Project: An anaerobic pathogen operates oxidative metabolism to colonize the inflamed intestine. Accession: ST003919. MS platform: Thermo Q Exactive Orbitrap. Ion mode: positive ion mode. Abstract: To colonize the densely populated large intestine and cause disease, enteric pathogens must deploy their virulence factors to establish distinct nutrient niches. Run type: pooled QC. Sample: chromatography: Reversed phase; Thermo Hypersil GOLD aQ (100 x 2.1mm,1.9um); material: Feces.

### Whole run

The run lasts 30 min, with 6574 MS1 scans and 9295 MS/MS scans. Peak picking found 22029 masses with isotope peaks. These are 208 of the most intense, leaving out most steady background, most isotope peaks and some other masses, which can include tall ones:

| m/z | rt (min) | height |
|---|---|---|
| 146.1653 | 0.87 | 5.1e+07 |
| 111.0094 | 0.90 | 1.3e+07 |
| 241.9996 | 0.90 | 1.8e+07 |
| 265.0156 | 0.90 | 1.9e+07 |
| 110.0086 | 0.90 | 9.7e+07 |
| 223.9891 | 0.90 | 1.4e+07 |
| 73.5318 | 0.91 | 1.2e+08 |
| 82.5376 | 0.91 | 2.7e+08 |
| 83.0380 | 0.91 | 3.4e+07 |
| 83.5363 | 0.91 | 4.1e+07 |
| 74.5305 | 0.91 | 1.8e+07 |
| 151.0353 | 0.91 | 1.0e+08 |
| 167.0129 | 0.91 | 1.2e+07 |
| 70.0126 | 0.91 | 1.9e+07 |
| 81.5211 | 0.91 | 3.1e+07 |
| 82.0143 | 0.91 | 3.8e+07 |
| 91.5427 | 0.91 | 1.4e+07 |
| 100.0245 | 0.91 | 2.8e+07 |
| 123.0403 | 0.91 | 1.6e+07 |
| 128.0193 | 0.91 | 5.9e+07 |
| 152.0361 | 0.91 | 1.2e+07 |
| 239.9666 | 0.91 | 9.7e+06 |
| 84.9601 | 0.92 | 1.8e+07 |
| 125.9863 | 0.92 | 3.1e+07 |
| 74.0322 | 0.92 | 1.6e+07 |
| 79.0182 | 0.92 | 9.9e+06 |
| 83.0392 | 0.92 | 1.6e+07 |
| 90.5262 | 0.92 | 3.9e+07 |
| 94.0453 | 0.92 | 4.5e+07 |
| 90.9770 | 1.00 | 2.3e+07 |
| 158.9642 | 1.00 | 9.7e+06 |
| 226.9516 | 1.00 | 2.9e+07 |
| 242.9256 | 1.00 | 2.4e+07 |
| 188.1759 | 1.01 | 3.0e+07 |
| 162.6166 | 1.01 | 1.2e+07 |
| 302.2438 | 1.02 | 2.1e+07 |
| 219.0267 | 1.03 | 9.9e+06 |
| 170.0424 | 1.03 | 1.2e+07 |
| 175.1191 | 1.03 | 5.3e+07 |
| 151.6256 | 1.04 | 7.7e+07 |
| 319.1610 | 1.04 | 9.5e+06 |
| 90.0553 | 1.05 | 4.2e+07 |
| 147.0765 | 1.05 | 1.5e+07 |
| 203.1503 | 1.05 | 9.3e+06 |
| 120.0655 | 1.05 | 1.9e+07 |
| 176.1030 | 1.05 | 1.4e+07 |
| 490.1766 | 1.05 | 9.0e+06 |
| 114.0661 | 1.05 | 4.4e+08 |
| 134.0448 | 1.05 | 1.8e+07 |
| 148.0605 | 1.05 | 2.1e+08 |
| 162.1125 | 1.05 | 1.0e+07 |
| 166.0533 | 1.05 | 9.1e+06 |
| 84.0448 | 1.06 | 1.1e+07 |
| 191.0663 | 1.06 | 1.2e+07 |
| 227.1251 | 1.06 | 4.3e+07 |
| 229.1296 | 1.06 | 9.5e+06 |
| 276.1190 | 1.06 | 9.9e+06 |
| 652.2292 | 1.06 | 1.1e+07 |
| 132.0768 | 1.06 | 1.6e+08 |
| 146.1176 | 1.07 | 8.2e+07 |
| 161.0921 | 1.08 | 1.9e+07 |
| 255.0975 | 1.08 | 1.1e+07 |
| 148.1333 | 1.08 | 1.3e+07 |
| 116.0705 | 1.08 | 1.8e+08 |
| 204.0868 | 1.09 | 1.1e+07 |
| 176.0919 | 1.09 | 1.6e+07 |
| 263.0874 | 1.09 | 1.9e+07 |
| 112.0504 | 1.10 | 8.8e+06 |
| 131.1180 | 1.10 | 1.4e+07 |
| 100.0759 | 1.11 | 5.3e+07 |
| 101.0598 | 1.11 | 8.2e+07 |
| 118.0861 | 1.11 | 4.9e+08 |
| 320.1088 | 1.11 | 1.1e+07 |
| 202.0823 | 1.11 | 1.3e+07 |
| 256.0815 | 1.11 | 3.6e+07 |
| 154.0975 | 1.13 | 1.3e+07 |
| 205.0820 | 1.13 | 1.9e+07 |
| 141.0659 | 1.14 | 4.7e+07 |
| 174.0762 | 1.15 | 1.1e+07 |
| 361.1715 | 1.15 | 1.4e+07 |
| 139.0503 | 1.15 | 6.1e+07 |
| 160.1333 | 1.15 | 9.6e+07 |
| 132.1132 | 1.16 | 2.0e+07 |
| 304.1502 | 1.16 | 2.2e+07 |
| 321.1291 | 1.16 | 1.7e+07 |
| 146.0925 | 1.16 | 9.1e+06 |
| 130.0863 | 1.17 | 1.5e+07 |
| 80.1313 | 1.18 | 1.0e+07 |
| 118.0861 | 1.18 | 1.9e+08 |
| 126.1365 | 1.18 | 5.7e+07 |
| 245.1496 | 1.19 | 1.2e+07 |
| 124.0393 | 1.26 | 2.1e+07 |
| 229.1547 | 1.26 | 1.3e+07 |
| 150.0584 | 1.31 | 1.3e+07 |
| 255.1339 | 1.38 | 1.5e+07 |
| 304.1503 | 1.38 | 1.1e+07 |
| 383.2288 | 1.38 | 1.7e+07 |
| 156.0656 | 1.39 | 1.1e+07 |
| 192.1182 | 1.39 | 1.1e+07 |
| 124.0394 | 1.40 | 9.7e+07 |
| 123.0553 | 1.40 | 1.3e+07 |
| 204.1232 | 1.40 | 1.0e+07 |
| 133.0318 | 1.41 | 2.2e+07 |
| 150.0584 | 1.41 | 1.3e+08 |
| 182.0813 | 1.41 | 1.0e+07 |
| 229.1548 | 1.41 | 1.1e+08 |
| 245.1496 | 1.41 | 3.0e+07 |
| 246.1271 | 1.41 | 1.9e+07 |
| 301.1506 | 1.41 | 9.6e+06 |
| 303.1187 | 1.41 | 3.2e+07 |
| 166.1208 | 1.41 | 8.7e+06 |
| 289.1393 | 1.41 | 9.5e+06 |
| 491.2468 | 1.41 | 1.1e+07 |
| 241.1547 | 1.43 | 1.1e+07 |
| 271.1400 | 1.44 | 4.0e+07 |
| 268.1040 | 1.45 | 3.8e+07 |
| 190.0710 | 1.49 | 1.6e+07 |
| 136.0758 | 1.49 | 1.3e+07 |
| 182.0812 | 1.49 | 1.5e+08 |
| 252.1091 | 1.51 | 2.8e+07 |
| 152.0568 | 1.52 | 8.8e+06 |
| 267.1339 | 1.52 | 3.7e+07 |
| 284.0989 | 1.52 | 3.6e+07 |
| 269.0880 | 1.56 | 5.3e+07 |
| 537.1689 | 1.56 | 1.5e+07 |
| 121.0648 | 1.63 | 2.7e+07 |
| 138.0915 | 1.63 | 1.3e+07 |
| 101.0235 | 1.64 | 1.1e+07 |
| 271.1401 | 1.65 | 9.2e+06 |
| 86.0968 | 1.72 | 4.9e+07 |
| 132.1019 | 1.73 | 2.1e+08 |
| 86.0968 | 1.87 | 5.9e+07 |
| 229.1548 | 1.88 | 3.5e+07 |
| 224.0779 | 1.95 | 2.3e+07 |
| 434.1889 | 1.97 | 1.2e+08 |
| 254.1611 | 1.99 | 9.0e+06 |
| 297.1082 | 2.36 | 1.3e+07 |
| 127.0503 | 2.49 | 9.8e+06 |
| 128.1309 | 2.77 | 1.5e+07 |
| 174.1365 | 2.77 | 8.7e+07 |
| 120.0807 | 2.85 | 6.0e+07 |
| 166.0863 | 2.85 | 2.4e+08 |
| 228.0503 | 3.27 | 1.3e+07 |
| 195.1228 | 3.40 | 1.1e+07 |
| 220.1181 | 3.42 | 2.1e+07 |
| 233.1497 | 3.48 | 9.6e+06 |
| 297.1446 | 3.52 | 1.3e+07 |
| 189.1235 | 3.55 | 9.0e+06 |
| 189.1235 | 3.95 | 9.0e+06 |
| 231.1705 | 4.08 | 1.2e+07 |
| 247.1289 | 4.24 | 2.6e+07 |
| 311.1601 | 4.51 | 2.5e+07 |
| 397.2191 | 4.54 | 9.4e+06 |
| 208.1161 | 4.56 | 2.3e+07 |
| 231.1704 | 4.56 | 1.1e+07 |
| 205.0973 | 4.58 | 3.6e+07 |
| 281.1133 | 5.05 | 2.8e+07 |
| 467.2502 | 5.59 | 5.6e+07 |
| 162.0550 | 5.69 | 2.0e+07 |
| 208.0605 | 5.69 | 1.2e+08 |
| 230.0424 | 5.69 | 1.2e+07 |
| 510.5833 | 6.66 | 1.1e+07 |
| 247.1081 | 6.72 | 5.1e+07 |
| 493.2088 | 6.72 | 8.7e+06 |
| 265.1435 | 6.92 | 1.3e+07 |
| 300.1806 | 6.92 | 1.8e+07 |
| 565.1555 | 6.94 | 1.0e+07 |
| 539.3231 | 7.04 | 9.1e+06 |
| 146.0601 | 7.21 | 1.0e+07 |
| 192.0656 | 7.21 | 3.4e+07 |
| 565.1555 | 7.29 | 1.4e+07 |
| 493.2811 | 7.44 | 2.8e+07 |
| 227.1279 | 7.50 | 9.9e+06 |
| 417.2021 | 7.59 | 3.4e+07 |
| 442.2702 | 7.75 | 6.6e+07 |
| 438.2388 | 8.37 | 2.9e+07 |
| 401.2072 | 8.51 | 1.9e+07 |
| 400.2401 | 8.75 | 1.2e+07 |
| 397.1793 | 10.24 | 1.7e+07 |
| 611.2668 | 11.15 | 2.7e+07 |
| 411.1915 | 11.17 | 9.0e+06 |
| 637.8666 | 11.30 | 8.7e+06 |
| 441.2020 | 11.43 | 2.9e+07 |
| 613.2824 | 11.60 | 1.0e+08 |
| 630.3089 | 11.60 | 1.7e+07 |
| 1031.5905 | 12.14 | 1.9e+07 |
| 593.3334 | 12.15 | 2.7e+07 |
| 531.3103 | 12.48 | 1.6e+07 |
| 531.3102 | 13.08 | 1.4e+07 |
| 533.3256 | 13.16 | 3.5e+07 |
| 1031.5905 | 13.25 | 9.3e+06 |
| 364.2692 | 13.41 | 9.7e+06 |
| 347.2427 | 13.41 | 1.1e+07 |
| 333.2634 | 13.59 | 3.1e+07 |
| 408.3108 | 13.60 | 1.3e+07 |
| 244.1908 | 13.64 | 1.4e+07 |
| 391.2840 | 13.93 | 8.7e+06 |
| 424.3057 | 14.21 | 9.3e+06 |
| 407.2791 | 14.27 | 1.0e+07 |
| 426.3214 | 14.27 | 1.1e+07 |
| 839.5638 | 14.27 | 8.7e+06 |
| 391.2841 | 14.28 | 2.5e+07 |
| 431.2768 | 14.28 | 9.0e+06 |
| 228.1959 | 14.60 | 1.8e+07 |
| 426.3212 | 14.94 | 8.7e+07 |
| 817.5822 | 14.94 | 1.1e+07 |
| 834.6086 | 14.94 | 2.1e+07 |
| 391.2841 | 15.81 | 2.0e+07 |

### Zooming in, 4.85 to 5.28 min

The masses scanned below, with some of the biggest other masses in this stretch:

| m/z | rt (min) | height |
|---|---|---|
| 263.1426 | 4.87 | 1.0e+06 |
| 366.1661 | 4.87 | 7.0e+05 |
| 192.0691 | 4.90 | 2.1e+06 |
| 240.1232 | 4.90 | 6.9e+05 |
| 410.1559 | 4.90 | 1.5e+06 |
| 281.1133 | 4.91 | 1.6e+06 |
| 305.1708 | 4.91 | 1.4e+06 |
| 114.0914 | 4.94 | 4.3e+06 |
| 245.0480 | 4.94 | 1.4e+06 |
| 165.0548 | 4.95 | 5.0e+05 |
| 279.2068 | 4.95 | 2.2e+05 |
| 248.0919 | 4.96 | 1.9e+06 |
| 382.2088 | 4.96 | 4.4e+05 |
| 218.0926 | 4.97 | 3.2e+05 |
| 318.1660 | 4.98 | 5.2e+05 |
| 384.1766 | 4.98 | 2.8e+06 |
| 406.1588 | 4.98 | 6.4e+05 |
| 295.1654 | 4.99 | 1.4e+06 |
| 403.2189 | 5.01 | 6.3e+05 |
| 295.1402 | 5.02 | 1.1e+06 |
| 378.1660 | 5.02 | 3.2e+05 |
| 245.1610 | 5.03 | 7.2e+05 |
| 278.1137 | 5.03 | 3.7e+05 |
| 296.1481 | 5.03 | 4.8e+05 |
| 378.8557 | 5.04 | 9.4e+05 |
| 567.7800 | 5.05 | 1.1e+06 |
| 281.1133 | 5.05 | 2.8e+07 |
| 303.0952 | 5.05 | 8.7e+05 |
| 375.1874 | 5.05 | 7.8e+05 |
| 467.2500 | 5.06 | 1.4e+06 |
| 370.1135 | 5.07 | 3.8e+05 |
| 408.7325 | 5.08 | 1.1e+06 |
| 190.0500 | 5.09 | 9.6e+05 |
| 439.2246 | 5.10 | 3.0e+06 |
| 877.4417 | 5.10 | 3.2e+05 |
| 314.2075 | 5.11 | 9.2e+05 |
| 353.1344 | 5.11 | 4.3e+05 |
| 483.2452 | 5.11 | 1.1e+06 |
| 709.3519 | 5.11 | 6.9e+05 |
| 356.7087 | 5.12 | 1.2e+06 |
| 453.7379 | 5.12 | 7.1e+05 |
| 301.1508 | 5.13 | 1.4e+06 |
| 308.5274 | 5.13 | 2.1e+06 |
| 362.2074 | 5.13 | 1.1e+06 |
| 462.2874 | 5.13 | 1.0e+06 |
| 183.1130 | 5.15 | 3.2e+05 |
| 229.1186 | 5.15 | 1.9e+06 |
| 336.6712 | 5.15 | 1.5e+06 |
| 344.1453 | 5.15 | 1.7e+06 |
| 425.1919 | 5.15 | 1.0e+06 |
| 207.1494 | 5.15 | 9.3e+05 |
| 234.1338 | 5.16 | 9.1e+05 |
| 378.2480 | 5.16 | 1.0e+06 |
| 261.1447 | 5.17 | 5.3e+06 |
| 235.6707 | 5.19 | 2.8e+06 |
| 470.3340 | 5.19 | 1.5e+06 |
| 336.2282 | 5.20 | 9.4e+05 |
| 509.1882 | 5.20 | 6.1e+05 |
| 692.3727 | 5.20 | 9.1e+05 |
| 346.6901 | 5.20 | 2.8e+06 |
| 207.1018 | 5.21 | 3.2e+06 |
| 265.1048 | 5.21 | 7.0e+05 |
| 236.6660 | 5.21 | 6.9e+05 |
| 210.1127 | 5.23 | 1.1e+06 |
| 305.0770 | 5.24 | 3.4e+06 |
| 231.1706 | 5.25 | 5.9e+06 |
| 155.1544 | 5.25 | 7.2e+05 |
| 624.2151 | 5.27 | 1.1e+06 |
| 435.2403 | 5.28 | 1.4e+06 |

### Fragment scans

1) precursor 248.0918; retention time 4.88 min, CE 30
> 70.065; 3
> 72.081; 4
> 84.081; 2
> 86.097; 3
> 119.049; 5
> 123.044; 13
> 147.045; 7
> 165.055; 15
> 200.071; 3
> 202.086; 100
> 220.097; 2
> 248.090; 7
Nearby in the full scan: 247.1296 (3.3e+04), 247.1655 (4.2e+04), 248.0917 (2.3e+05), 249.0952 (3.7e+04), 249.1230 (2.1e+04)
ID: Likely formula C13H13NO4 ([M+H]+, ion C13H14NO4+).
Peak assignments: m/z 119.049 C8H7O+ | m/z 123.044 C7H7O2+ | m/z 147.045 C9H7O2+ | m/z 165.055 C9H9O3+ (C4H5NO lost) | m/z 202.086 C12H12NO2+ (CH2O2 lost) | m/z 248.090 C13H14NO4+ precursor
Structure candidates for C13H13NO4 [M+H]+, most likely first: 2-(but-2-ynoylamino)-3-(4-hydroxyphenyl)propanoic acid, CC#CC(=O)NC(Cc1ccc(O)cc1)C(=O)O (40%) | none of these (60%)

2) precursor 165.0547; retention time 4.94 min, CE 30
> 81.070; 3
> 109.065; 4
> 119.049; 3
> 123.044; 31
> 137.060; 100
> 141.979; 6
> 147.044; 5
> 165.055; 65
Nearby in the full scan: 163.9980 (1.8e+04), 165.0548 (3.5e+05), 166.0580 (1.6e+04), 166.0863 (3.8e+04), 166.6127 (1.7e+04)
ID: Ion formula C9H9O3+; adduct and structure open.
Peak assignments: m/z 109.065 C7H9O+ (C2O2 lost) | m/z 123.044 C7H7O2+ (C2H2O lost) | m/z 137.060 C8H9O2+ (CO lost) | m/z 147.044 C9H7O2+ (H2O lost) | m/z 165.055 C9H9O3+ precursor

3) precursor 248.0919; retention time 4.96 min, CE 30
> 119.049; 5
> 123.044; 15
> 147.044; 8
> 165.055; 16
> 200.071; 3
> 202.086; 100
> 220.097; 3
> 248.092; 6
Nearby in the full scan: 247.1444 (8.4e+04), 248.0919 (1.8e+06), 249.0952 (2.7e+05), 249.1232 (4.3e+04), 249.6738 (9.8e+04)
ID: Likely formula C13H13NO4 ([M+H]+, ion C13H14NO4+). Class: Carboxylic acids and derivatives.
Peak assignments: m/z 119.049 C8H7O+ | m/z 123.044 C7H7O2+ | m/z 147.044 C9H7O2+ | m/z 165.055 C9H9O3+ (C4H5NO lost) | m/z 202.086 C12H12NO2+ (CH2O2 lost) | m/z 248.092 C13H14NO4+ precursor

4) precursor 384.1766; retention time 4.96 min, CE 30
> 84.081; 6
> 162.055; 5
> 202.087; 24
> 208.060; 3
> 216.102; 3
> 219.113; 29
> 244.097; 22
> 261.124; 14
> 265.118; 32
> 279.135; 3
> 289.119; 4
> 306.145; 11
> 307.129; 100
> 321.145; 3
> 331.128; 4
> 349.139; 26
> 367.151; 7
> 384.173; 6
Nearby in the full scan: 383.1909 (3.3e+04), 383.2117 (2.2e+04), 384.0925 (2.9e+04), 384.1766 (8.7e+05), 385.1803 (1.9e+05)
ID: Ion formula C17H26N3O7+; adduct and structure open. Class: Carboxylic acids and derivatives.
Peak assignments: m/z 84.081 C5H10N+ | m/z 162.055 C9H8NO2+ | m/z 202.087 C12H12NO2+ | m/z 219.113 C12H15N2O2+ | m/z 244.097 C14H14NO3+ | m/z 261.124 C14H17N2O3+ | m/z 265.118 C13H17N2O4+ | m/z 289.119 C15H17N2O4+ | m/z 306.145 C15H20N3O4+ (C2H6O3 lost) | m/z 307.129 C15H19N2O5+ (C2H7NO2 lost) | m/z 349.139 C17H21N2O6+ (H2O + NH3 lost) | m/z 367.151 C17H23N2O7+ (NH3 lost) | m/z 384.173 C17H26N3O7+ precursor

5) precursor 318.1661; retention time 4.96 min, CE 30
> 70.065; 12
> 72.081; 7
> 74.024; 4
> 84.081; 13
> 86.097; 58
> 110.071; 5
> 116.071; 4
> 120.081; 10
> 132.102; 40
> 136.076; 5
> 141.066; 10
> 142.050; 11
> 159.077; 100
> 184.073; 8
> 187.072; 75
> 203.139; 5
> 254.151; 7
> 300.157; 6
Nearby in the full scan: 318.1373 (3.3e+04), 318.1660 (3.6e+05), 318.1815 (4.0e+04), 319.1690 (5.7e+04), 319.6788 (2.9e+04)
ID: Likely formula C13H23N3O6 ([M+H]+, ion C13H24N3O6+). Class: Polypeptides.
Peak assignments: m/z 70.065 C4H8N+ | m/z 72.081 C4H10N+ | m/z 74.024 C2H4NO2+ | m/z 84.081 C5H10N+ | m/z 86.097 C5H12N+ | m/z 110.071 C5H8N3+ | m/z 116.071 C5H10NO2+ | m/z 120.081 C8H10N+ | m/z 132.102 C6H14NO2+ | m/z 136.076 C8H10NO+ | m/z 141.066 C6H9N2O2+ | m/z 142.050 C6H8NO3+ | m/z 159.077 C6H11N2O3+ | m/z 187.072 C7H11N2O4+ | m/z 203.139 C9H19N2O3+ | m/z 254.151 C12H20N3O3+ (CH2O2 + H2O lost)
Structure candidates for C13H23N3O6 [M+H]+, most likely first: Asp-Ala-Leu, CC(C)CC(NC(=O)C(C)NC(=O)C(N)CC(=O)O)C(=O)O (18%) | Asp-Ala-Ile, CCC(C)C(NC(=O)C(C)NC(=O)C(N)CC(=O)O)C(=O)O (11%) | none of these (71%)

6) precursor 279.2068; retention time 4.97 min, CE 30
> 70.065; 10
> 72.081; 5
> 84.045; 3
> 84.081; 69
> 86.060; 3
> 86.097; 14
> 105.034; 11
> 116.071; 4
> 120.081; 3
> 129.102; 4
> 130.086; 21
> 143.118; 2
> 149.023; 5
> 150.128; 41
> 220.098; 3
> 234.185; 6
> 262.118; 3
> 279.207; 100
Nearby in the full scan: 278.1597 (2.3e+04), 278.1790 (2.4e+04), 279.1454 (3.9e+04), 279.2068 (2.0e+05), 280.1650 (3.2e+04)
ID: Ion formula C16H27N2O2+; adduct and structure open. Class: Carboxylic acids and derivatives.
Peak assignments: m/z 70.065 C4H8N+ | m/z 72.081 C4H10N+ | m/z 84.081 C5H10N+ | m/z 86.060 C4H8NO+ | m/z 86.097 C5H12N+ | m/z 105.034 C7H5O+ | m/z 116.071 C5H10NO2+ | m/z 120.081 C8H10N+ | m/z 129.102 C6H13N2O+ | m/z 130.086 C6H12NO2+ | m/z 150.128 C10H16N+ | m/z 234.185 C15H24NO+ (CH3NO lost) | m/z 279.207 C16H27N2O2+ precursor

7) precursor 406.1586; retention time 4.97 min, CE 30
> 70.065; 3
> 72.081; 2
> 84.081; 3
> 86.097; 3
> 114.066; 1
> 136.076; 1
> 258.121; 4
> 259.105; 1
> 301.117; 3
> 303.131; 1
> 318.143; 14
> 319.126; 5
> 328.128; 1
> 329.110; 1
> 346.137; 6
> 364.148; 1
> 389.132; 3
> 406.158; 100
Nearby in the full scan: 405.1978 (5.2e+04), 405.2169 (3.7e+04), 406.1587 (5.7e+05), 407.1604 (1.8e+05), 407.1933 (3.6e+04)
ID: Ion formula C17H25N3NaO7+; adduct and structure open. Class: Carboxylic acids and derivatives. This ion alone may not settle the call.
Peak assignments: m/z 70.065 C4H8N+ | m/z 72.081 C4H10N+ | m/z 84.081 C5H10N+ | m/z 86.097 C5H12N+ | m/z 114.066 C4H8N3O+ | m/z 136.076 C8H10NO+ | m/z 258.121 C12H17N3NaO2+ | m/z 259.105 C12H16N2NaO3+ | m/z 301.117 C14H18N2NaO4+ | m/z 303.131 C14H20N2NaO4+ | m/z 318.143 C14H21N3NaO4+ (C3H4O3 lost) | m/z 319.126 C14H20N2NaO5+ (C3H5NO2 lost) | m/z 328.128 C15H19N3NaO4+ (C2H6O3 lost) | m/z 346.137 C15H21N3NaO5+ (C2H4O2 lost) | m/z 364.148 C15H23N3NaO6+ (C2H2O lost) | m/z 389.132 C17H22N2NaO7+ (NH3 lost) | m/z 406.158 C17H25N3NaO7+ precursor

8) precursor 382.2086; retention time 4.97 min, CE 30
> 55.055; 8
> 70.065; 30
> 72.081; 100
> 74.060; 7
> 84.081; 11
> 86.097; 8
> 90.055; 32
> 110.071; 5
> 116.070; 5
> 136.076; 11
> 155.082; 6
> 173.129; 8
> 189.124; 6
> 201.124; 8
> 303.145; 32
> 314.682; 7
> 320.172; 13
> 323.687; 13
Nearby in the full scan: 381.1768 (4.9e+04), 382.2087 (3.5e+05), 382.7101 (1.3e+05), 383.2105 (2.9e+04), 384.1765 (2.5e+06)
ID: Ion formula C17H28N5O5+; adduct and structure open. This ion alone may not settle the call.
Peak assignments: m/z 55.055 C4H7+ | m/z 70.065 C4H8N+ | m/z 72.081 C4H10N+ | m/z 74.060 C3H8NO+ | m/z 84.081 C5H10N+ | m/z 86.097 C5H12N+ | m/z 90.055 C3H8NO2+ | m/z 110.071 C5H8N3+ | m/z 116.070 C5H10NO2+ | m/z 136.076 C8H10NO+ | m/z 155.082 C7H11N2O2+ | m/z 173.129 C8H17N2O2+ | m/z 189.124 C8H17N2O3+ | m/z 201.124 C9H17N2O3+ | m/z 303.145 C15H19N4O3+ | m/z 320.172 C15H22N5O3+ (C2H6O2 lost)

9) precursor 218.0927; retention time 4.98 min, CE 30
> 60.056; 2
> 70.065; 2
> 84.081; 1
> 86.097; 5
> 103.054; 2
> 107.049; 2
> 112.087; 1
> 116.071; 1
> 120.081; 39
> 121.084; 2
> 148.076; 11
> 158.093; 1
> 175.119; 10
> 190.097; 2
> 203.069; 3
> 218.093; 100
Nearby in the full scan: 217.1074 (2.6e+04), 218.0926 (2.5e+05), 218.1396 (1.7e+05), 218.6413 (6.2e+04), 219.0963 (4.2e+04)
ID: Likely formula C11H11N3O2 ([M+H]+, ion C11H12N3O2+). Class: Carboxylic acids and derivatives.
Peak assignments: m/z 70.065 C4H8N+ | m/z 103.054 C8H7+ | m/z 107.049 C7H7O+ | m/z 120.081 C8H10N+ (C3H2N2O2 lost) | m/z 148.076 C9H10NO+ (C2H2N2O lost) | m/z 190.097 C10H12N3O+ (CO lost) | m/z 218.093 C11H12N3O2+ precursor
Structure candidates for C11H11N3O2 [M+H]+, most likely first: CN1C(=N)NC(=O)C1=Cc1ccc(O)cc1 (13%) | none of these (87%)

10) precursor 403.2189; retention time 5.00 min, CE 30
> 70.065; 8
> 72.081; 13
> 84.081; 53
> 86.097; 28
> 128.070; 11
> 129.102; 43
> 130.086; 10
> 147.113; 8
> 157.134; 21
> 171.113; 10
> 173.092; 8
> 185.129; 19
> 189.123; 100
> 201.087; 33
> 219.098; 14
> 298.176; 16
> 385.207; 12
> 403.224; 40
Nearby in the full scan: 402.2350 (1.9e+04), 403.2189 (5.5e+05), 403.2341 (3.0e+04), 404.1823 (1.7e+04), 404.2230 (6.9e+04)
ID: Likely formula C17H30N4O7 ([M+H]+, ion C17H31N4O7+). Class: Carboxylic acids and derivatives.
Peak assignments: m/z 70.065 C4H8N+ | m/z 72.081 C4H10N+ | m/z 84.081 C5H10N+ | m/z 86.097 C5H12N+ | m/z 128.070 C6H10NO2+ | m/z 129.102 C6H13N2O+ | m/z 130.086 C6H12NO2+ | m/z 147.113 C6H15N2O2+ | m/z 157.134 C8H17N2O+ | m/z 171.113 C8H15N2O2+ | m/z 173.092 C7H13N2O3+ | m/z 185.129 C9H17N2O2+ | m/z 189.123 C8H17N2O3+ | m/z 201.087 C8H13N2O4+ | m/z 219.098 C8H15N2O5+ | m/z 298.176 C14H24N3O4+ | m/z 385.207 C17H29N4O6+ (H2O lost) | m/z 403.224 C17H31N4O7+ precursor

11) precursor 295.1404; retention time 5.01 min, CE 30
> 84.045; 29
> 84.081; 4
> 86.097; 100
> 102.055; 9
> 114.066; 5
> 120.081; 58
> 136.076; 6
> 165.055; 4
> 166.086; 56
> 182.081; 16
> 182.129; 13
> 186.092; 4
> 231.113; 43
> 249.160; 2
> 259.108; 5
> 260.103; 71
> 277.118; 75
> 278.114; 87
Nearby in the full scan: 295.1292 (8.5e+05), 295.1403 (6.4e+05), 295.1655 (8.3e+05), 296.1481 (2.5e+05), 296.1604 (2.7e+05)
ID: Ion formula C13H19N4O4+; adduct and structure open. This ion alone may not settle the call.
Peak assignments: m/z 84.045 C4H6NO+ | m/z 86.097 C5H12N+ | m/z 102.055 C4H8NO2+ | m/z 114.066 C4H8N3O+ | m/z 120.081 C8H10N+ | m/z 136.076 C8H10NO+ | m/z 165.055 C9H9O3+ | m/z 166.086 C9H12NO2+ | m/z 182.081 C9H12NO3+ | m/z 182.129 C9H16N3O+ | m/z 186.092 C12H12NO+ | m/z 260.103 C13H14N3O3+ (H2O + NH3 lost) | m/z 278.114 C13H16N3O4+ (NH3 lost)

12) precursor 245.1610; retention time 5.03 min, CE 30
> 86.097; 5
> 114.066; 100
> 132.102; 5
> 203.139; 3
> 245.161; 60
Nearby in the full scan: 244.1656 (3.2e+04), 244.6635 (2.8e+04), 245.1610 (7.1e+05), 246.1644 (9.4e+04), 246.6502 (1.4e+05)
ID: Likely formula C10H20N4O3 ([M+H]+, ion C10H21N4O3+). Class: Carboxylic acids and derivatives.
Peak assignments: m/z 86.097 C5H12N+ | m/z 114.066 C4H8N3O+ | m/z 132.102 C6H14NO2+ | m/z 245.161 C10H21N4O3+ precursor
Structure candidates for C10H20N4O3 [M+H]+, most likely first: CCC(C)C(NC(=O)CN(C)C(=N)N)C(=O)O (11%) | CC(C)CC(NC(=O)CN(C)C(=N)N)C(=O)O (10%) | none of these (79%)

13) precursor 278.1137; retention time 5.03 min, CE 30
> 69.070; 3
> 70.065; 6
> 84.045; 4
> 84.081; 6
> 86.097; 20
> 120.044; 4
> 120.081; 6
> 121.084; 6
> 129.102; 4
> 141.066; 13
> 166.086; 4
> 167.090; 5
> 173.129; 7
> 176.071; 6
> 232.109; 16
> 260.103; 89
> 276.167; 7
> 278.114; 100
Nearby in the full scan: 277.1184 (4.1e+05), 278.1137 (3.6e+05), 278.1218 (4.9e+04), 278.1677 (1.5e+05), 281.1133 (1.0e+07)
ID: Ion formula C13H16N3O4+; adduct and structure open.
Peak assignments: m/z 70.065 C4H8N+ | m/z 84.045 C4H6NO+ | m/z 84.081 C5H10N+ | m/z 86.097 C5H12N+ | m/z 120.044 C7H6NO+ | m/z 120.081 C8H10N+ | m/z 141.066 C6H9N2O2+ | m/z 176.071 C10H10NO2+ | m/z 260.103 C13H14N3O3+ (H2O lost) | m/z 278.114 C13H16N3O4+ precursor

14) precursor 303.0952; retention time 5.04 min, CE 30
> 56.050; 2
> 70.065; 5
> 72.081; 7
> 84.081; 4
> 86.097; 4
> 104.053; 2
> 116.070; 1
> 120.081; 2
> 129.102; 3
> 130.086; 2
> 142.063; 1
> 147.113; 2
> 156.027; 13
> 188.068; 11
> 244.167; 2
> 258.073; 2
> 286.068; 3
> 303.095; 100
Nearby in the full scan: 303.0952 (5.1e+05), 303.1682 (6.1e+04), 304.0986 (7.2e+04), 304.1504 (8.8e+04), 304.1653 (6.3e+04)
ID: Tentatively beta-aspartyl-phenylalanine, NC(CC(=O)NC(Cc1ccccc1)C(=O)O)C(=O)O or a related isomer (C13H16N2O5, [M+Na]+).
Peak assignments: m/z 56.050 C3H6N+ | m/z 70.065 C4H8N+ | m/z 72.081 C4H10N+ | m/z 84.081 C5H10N+ | m/z 86.097 C5H12N+ | m/z 116.070 C5H10NO2+ | m/z 120.081 C8H10N+ | m/z 129.102 C6H13N2O+ | m/z 130.086 C6H12NO2+ | m/z 142.063 C8H9NNa+ | m/z 156.027 C4H7NNaO4+ | m/z 188.068 C9H11NNaO2+ | m/z 258.073 C12H13NNaO4+ (CH3NO lost) | m/z 286.068 C13H13NNaO5+ (NH3 lost) | m/z 303.095 C13H16N2NaO5+ precursor
Structure candidates for C13H16N2O5 [M+Na]+, most likely first: beta-aspartyl-phenylalanine, NC(CC(=O)NC(Cc1ccccc1)C(=O)O)C(=O)O (27%) | Asp-Phe, NC(CC(=O)O)C(=O)NC(Cc1ccccc1)C(=O)O (3%) | none of these (70%)

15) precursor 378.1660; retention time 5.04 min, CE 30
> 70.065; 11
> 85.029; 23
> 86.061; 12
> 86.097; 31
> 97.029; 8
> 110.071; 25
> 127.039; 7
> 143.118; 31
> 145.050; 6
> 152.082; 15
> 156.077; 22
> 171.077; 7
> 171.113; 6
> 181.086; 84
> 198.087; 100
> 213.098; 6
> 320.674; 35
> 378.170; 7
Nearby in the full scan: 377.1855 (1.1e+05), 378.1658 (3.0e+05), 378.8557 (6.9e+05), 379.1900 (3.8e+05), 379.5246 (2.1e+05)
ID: Ion formula C18H24N3O6+; adduct and structure open. This ion alone may not settle the call.
Peak assignments: m/z 70.065 C4H8N+ | m/z 85.029 C4H5O2+ | m/z 86.061 C4H8NO+ | m/z 86.097 C5H12N+ | m/z 97.029 C5H5O2+ | m/z 110.071 C5H8N3+ | m/z 127.039 C6H7O3+ | m/z 143.118 C7H15N2O+ | m/z 145.050 C6H9O4+ | m/z 152.082 C7H10N3O+ | m/z 156.077 C6H10N3O2+ | m/z 171.077 C7H11N2O3+ | m/z 171.113 C8H15N2O2+ | m/z 181.086 C10H13O3+ | m/z 198.087 C8H12N3O3+ | m/z 378.170 C18H24N3O6+ precursor

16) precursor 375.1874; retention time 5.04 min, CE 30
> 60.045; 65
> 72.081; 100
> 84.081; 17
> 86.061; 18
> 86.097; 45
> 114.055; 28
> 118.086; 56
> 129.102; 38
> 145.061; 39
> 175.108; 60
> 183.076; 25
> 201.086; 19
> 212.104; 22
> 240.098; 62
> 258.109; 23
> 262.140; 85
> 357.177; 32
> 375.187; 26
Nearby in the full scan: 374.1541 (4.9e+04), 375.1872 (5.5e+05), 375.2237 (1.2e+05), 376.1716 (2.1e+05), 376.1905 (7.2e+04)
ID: Likely formula C15H26N4O7 ([M+H]+, ion C15H27N4O7+). Class: Polypeptides.
Peak assignments: m/z 60.045 C2H6NO+ | m/z 72.081 C4H10N+ | m/z 84.081 C5H10N+ | m/z 86.061 C4H8NO+ | m/z 86.097 C5H12N+ | m/z 114.055 C5H8NO2+ | m/z 118.086 C5H12NO2+ | m/z 129.102 C6H13N2O+ | m/z 145.061 C5H9N2O3+ | m/z 175.108 C7H15N2O3+ | m/z 183.076 C8H11N2O3+ | m/z 201.086 C8H13N2O4+ | m/z 212.104 C9H14N3O3+ | m/z 240.098 C10H14N3O4+ | m/z 258.109 C10H16N3O5+ | m/z 262.140 C10H20N3O5+ | m/z 357.177 C15H25N4O6+ (H2O lost) | m/z 375.187 C15H27N4O7+ precursor
Structure candidates for C15H26N4O7 [M+H]+, most likely first: CC(=O)NC(C)C(=O)NC(CO)C(=O)NCC(=O)NC(C(=O)O)C(C)C (in silico) (20%) | none of these (80%)

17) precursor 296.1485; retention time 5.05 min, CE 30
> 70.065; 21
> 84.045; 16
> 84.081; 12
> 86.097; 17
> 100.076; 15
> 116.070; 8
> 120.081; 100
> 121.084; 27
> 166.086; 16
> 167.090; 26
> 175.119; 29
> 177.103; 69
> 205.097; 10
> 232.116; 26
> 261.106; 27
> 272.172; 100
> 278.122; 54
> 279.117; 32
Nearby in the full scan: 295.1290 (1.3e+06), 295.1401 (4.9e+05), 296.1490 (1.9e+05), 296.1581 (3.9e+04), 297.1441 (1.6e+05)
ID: Fragments with one fitting formula: 120.081 C8H10N+, 116.070 C5H10NO2+, 100.076 C5H10NO+, 84.081 C5H10N+, 84.045 C4H6NO+, 70.065 C4H8N+. Possible markers: 120.081 (phenylalanine immonium), 84.045 (glutamate or glutamine fragment), 70.065 (proline immonium). No confident formula. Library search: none. The spectrum may be mixed.

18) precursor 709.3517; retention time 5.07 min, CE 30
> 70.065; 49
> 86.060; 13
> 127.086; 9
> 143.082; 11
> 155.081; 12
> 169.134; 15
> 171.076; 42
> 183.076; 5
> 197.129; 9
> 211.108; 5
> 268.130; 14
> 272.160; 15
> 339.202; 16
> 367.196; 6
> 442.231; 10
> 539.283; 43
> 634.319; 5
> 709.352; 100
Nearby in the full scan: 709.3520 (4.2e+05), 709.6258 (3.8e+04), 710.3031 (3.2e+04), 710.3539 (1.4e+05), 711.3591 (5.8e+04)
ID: Likely formula C31H48N8O11 ([M+H]+, ion C31H49N8O11+). Class: Polypeptides.
Peak assignments: m/z 70.065 C4H8N+ | m/z 86.060 C4H8NO+ | m/z 127.086 C6H11N2O+ | m/z 143.082 C6H11N2O2+ | m/z 155.081 C7H11N2O2+ | m/z 169.134 C9H17N2O+ | m/z 171.076 C7H11N2O3+ | m/z 183.076 C8H11N2O3+ | m/z 197.129 C10H17N2O2+ | m/z 211.108 C10H15N2O3+ | m/z 268.130 C12H18N3O4+ | m/z 272.160 C12H22N3O4+ | m/z 367.196 C16H31O9+ | m/z 442.231 C19H32N5O7+ | m/z 539.283 C24H39N6O8+ | m/z 634.319 C29H44N7O9+ (C2H5NO2 lost) | m/z 709.352 C31H49N8O11+ precursor

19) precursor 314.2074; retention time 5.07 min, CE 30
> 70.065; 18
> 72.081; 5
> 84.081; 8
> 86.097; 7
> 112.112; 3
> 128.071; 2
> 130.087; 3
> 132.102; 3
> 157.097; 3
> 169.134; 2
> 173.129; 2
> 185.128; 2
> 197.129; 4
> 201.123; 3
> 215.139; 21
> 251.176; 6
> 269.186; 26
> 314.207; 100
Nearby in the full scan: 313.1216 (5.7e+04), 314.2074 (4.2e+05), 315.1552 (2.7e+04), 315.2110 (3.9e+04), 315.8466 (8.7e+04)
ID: Likely formula C15H27N3O4 ([M+H]+, ion C15H28N3O4+).
Peak assignments: m/z 70.065 C4H8N+ | m/z 72.081 C4H10N+ | m/z 84.081 C5H10N+ | m/z 86.097 C5H12N+ | m/z 112.112 C7H14N+ | m/z 128.071 C6H10NO2+ | m/z 130.087 C6H12NO2+ | m/z 132.102 C6H14NO2+ | m/z 157.097 C7H13N2O2+ | m/z 169.134 C9H17N2O+ | m/z 173.129 C8H17N2O2+ | m/z 185.128 C9H17N2O2+ | m/z 197.129 C10H17N2O2+ | m/z 201.123 C9H17N2O3+ | m/z 215.139 C10H19N2O3+ (C5H9NO lost) | m/z 251.176 C14H23N2O2+ (CH5NO2 lost) | m/z 269.186 C14H25N2O3+ (CH3NO lost) | m/z 314.207 C15H28N3O4+ precursor

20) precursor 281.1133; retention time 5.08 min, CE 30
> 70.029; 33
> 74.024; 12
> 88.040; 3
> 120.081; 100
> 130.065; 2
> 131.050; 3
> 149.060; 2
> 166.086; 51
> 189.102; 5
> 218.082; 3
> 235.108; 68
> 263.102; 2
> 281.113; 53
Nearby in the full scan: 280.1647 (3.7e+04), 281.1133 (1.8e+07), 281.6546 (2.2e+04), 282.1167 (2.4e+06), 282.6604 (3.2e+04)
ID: Appears at about the same time as scan 14, and together they fit one molecule, C13H16N2O5, as [M+Na]+ there and [M+H]+ here. The ion is then C13H17N2O5+.
Peak assignments: m/z 70.029 C3H4NO+ | m/z 74.024 C2H4NO2+ | m/z 120.081 C8H10N+ | m/z 166.086 C9H12NO2+ | m/z 189.102 C11H13N2O+ (C2H4O4 lost) | m/z 235.108 C12H15N2O3+ (CH2O2 lost) | m/z 281.113 C13H17N2O5+ precursor

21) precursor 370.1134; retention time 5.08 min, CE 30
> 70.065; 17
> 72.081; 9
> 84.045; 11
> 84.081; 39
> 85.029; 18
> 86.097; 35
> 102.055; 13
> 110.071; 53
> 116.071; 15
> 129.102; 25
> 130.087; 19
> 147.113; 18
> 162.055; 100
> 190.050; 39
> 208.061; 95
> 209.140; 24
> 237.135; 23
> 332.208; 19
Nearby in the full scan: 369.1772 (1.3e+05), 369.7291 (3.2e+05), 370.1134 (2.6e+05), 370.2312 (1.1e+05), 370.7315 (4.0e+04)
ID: Likely formula C16H19NO9 ([M+H]+, ion C16H20NO9+).
Peak assignments: m/z 70.065 C4H8N+ | m/z 72.081 C4H10N+ | m/z 84.045 C4H6NO+ | m/z 84.081 C5H10N+ | m/z 85.029 C4H5O2+ | m/z 86.097 C5H12N+ | m/z 102.055 C4H8NO2+ | m/z 116.071 C5H10NO2+ | m/z 130.087 C6H12NO2+ | m/z 162.055 C9H8NO2+ | m/z 190.050 C10H8NO3+ | m/z 208.061 C10H10NO4+
Structure candidates for C16H19NO9 [M+H]+, most likely first: 7-hydroxy-2-oxindole-3-acetic acid beta-glucoside, O=C(O)CC1C(=O)Nc2c(OC3OC(CO)C(O)C(O)C3O)cccc21 (21%) | none of these (79%)

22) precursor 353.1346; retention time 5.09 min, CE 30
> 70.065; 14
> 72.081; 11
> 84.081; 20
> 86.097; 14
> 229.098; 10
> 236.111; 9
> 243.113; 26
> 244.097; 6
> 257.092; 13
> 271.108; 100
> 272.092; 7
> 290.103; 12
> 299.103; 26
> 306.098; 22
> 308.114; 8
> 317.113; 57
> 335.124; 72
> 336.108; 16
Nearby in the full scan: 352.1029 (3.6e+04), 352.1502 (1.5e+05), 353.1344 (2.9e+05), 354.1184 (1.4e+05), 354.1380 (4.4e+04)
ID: Ion formula C16H21N2O7+; adduct and structure open.
Peak assignments: m/z 70.065 C4H8N+ | m/z 72.081 C4H10N+ | m/z 84.081 C5H10N+ | m/z 86.097 C5H12N+ | m/z 229.098 C13H13N2O2+ | m/z 243.113 C14H15N2O2+ | m/z 244.097 C14H14NO3+ | m/z 257.092 C14H13N2O3+ | m/z 271.108 C15H15N2O3+ | m/z 272.092 C15H14NO4+ | m/z 290.103 C15H16NO5+ (CH5NO2 lost) | m/z 299.103 C16H15N2O4+ (3 H2O lost) | m/z 306.098 C15H16NO6+ (CH5NO lost) | m/z 308.114 C15H18NO6+ (CH3NO lost) | m/z 317.113 C16H17N2O5+ (2 H2O lost) | m/z 335.124 C16H19N2O6+ (H2O lost) | m/z 336.108 C16H18NO7+ (NH3 lost)

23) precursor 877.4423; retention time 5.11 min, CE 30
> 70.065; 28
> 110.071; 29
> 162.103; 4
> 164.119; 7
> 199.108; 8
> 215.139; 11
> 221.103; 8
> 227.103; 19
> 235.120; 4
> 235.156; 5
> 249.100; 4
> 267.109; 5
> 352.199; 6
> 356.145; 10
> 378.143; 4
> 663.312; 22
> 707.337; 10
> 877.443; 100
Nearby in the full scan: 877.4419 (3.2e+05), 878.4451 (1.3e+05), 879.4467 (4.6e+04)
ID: Fragments with one fitting formula: 164.119 C9H14N3+, 110.071 C5H8N3+, 70.065 C4H8N+. Possible markers: 110.071 (histidine immonium), 70.065 (proline immonium). No confident formula. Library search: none.

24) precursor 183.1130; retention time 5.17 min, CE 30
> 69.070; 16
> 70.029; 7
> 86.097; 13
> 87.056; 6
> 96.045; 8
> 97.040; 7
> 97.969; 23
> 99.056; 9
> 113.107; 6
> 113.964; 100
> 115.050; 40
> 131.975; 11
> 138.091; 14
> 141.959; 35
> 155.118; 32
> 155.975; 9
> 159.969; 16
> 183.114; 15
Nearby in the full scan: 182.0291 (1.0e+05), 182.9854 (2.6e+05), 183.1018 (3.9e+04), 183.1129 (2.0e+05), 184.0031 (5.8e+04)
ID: Ion formula C9H15N2O2+; adduct and structure open. Possibly formed in the source. Some main peaks are unassigned, so the spectrum may be mixed. The spectrum may be mixed.

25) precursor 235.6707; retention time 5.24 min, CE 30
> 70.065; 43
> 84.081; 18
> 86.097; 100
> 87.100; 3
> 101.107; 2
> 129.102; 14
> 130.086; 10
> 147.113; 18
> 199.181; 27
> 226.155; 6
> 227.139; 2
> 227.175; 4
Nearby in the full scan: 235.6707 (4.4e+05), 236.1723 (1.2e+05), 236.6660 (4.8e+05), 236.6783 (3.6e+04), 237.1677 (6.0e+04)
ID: No confident formula. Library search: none.

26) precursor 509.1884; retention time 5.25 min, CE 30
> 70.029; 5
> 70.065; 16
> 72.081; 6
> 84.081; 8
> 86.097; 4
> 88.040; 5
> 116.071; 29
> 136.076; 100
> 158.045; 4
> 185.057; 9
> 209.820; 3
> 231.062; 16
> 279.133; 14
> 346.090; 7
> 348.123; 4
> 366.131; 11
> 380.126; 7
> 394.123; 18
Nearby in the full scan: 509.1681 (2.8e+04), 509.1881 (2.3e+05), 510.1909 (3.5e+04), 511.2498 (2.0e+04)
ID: Likely formula C22H28N4O10 ([M+H]+, ion C22H29N4O10+).
Peak assignments: m/z 70.029 C3H4NO+ | m/z 70.065 C4H8N+ | m/z 72.081 C4H10N+ | m/z 84.081 C5H10N+ | m/z 86.097 C5H12N+ | m/z 88.040 C3H6NO2+ | m/z 116.071 C5H10NO2+ | m/z 136.076 C8H10NO+ | m/z 158.045 C6H8NO4+ | m/z 231.062 C8H11N2O6+ | m/z 279.133 C14H19N2O4+ | m/z 348.123 C21H18NO4+ | m/z 366.131 C16H20N3O7+
Structure candidates for C22H28N4O10 [M+H]+, most likely first: NC(CC(=O)O)C(=O)NC(CC(=O)O)C(=O)NC(Cc1ccc(O)cc1)C(=O)N1CCCC1C(=O)O (in silico) (22%) | none of these (78%)

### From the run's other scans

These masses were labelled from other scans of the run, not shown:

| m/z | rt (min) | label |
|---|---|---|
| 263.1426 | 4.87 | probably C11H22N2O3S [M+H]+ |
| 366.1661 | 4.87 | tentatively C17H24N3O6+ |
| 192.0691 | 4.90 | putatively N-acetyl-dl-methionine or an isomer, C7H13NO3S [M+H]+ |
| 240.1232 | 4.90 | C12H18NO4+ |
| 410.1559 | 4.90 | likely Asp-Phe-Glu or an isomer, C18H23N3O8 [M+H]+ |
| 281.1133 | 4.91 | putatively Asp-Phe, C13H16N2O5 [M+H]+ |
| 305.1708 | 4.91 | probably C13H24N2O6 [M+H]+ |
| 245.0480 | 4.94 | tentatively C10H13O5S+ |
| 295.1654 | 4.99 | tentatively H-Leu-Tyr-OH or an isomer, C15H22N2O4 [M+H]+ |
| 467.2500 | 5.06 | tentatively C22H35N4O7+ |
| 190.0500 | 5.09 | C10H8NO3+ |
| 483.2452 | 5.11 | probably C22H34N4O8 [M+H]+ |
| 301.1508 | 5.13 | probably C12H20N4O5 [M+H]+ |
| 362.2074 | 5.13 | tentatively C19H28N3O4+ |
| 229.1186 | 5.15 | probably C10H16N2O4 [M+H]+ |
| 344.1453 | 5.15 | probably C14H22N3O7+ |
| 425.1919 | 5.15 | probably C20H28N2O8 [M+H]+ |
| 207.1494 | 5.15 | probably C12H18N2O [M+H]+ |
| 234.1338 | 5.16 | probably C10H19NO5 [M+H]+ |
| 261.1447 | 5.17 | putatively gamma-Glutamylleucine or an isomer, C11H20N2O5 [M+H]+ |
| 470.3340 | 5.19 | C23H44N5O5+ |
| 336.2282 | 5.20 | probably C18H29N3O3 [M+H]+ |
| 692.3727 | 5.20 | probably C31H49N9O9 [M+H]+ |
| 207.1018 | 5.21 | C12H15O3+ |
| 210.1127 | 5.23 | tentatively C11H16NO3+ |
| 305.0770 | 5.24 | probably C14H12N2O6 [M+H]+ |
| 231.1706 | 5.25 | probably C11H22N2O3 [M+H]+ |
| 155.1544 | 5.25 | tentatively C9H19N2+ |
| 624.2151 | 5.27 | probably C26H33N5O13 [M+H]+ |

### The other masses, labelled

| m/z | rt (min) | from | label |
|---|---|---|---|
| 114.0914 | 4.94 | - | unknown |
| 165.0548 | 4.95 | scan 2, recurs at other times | C9H9O3+ (perhaps background, or a peak's tail) |
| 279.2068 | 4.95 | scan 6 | C16H27N2O2+ |
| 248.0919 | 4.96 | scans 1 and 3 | probably C13H13NO4 [M+H]+ |
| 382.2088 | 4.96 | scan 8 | probably C17H28N5O5+ |
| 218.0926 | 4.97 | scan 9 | probably C11H11N3O2 [M+H]+ |
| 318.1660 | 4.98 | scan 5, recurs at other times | probably C13H23N3O6 [M+H]+ (perhaps background, or a peak's tail) |
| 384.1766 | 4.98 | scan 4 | C17H26N3O7+ |
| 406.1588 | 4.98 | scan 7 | probably C17H25N3NaO7+ |
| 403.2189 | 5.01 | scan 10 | probably C17H30N4O7 [M+H]+ |
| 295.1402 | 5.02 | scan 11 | probably C13H19N4O4+ |
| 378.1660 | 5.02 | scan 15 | probably C18H24N3O6+ |
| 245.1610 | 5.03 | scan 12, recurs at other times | probably C10H20N4O3 [M+H]+ (perhaps background, or a peak's tail) |
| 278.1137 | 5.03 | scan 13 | C13H16N3O4+ |
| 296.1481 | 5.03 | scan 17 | unknown |
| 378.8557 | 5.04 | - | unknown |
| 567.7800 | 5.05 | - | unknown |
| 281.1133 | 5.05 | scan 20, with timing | probably [M+H]+ of the molecule that gives 303.0952 (tentatively beta-aspartyl-phenylalanine or an isomer) |
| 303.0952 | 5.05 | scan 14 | tentatively beta-aspartyl-phenylalanine or an isomer, C13H16N2O5 [M+Na]+ |
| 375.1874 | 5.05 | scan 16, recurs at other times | probably C15H26N4O7 [M+H]+ (perhaps background, or a peak's tail) |
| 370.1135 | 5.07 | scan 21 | probably C16H19NO9 [M+H]+ |
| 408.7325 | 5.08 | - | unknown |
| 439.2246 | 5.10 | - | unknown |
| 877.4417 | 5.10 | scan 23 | unknown |
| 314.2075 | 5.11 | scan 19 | probably C15H27N3O4 [M+H]+ |
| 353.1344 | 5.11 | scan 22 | C16H21N2O7+ |
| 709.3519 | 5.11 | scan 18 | probably C31H48N8O11 [M+H]+ |
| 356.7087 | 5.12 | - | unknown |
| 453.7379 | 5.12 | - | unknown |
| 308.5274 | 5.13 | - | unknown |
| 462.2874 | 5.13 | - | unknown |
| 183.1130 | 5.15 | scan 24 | probably C9H15N2O2+ (the spectrum may be mixed) |
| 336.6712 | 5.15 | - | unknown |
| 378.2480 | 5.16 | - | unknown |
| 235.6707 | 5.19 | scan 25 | unknown |
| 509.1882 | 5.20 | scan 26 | probably C22H28N4O10 [M+H]+ |
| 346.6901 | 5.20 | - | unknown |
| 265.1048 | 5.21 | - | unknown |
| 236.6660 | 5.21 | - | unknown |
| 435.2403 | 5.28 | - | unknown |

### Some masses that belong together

- At 5.05 min, 2 masses probably come from one molecule, tentatively beta-aspartyl-phenylalanine or an isomer (C13H16N2O5): 303.0952 [M+Na]+ and 281.1133 [M+H]+.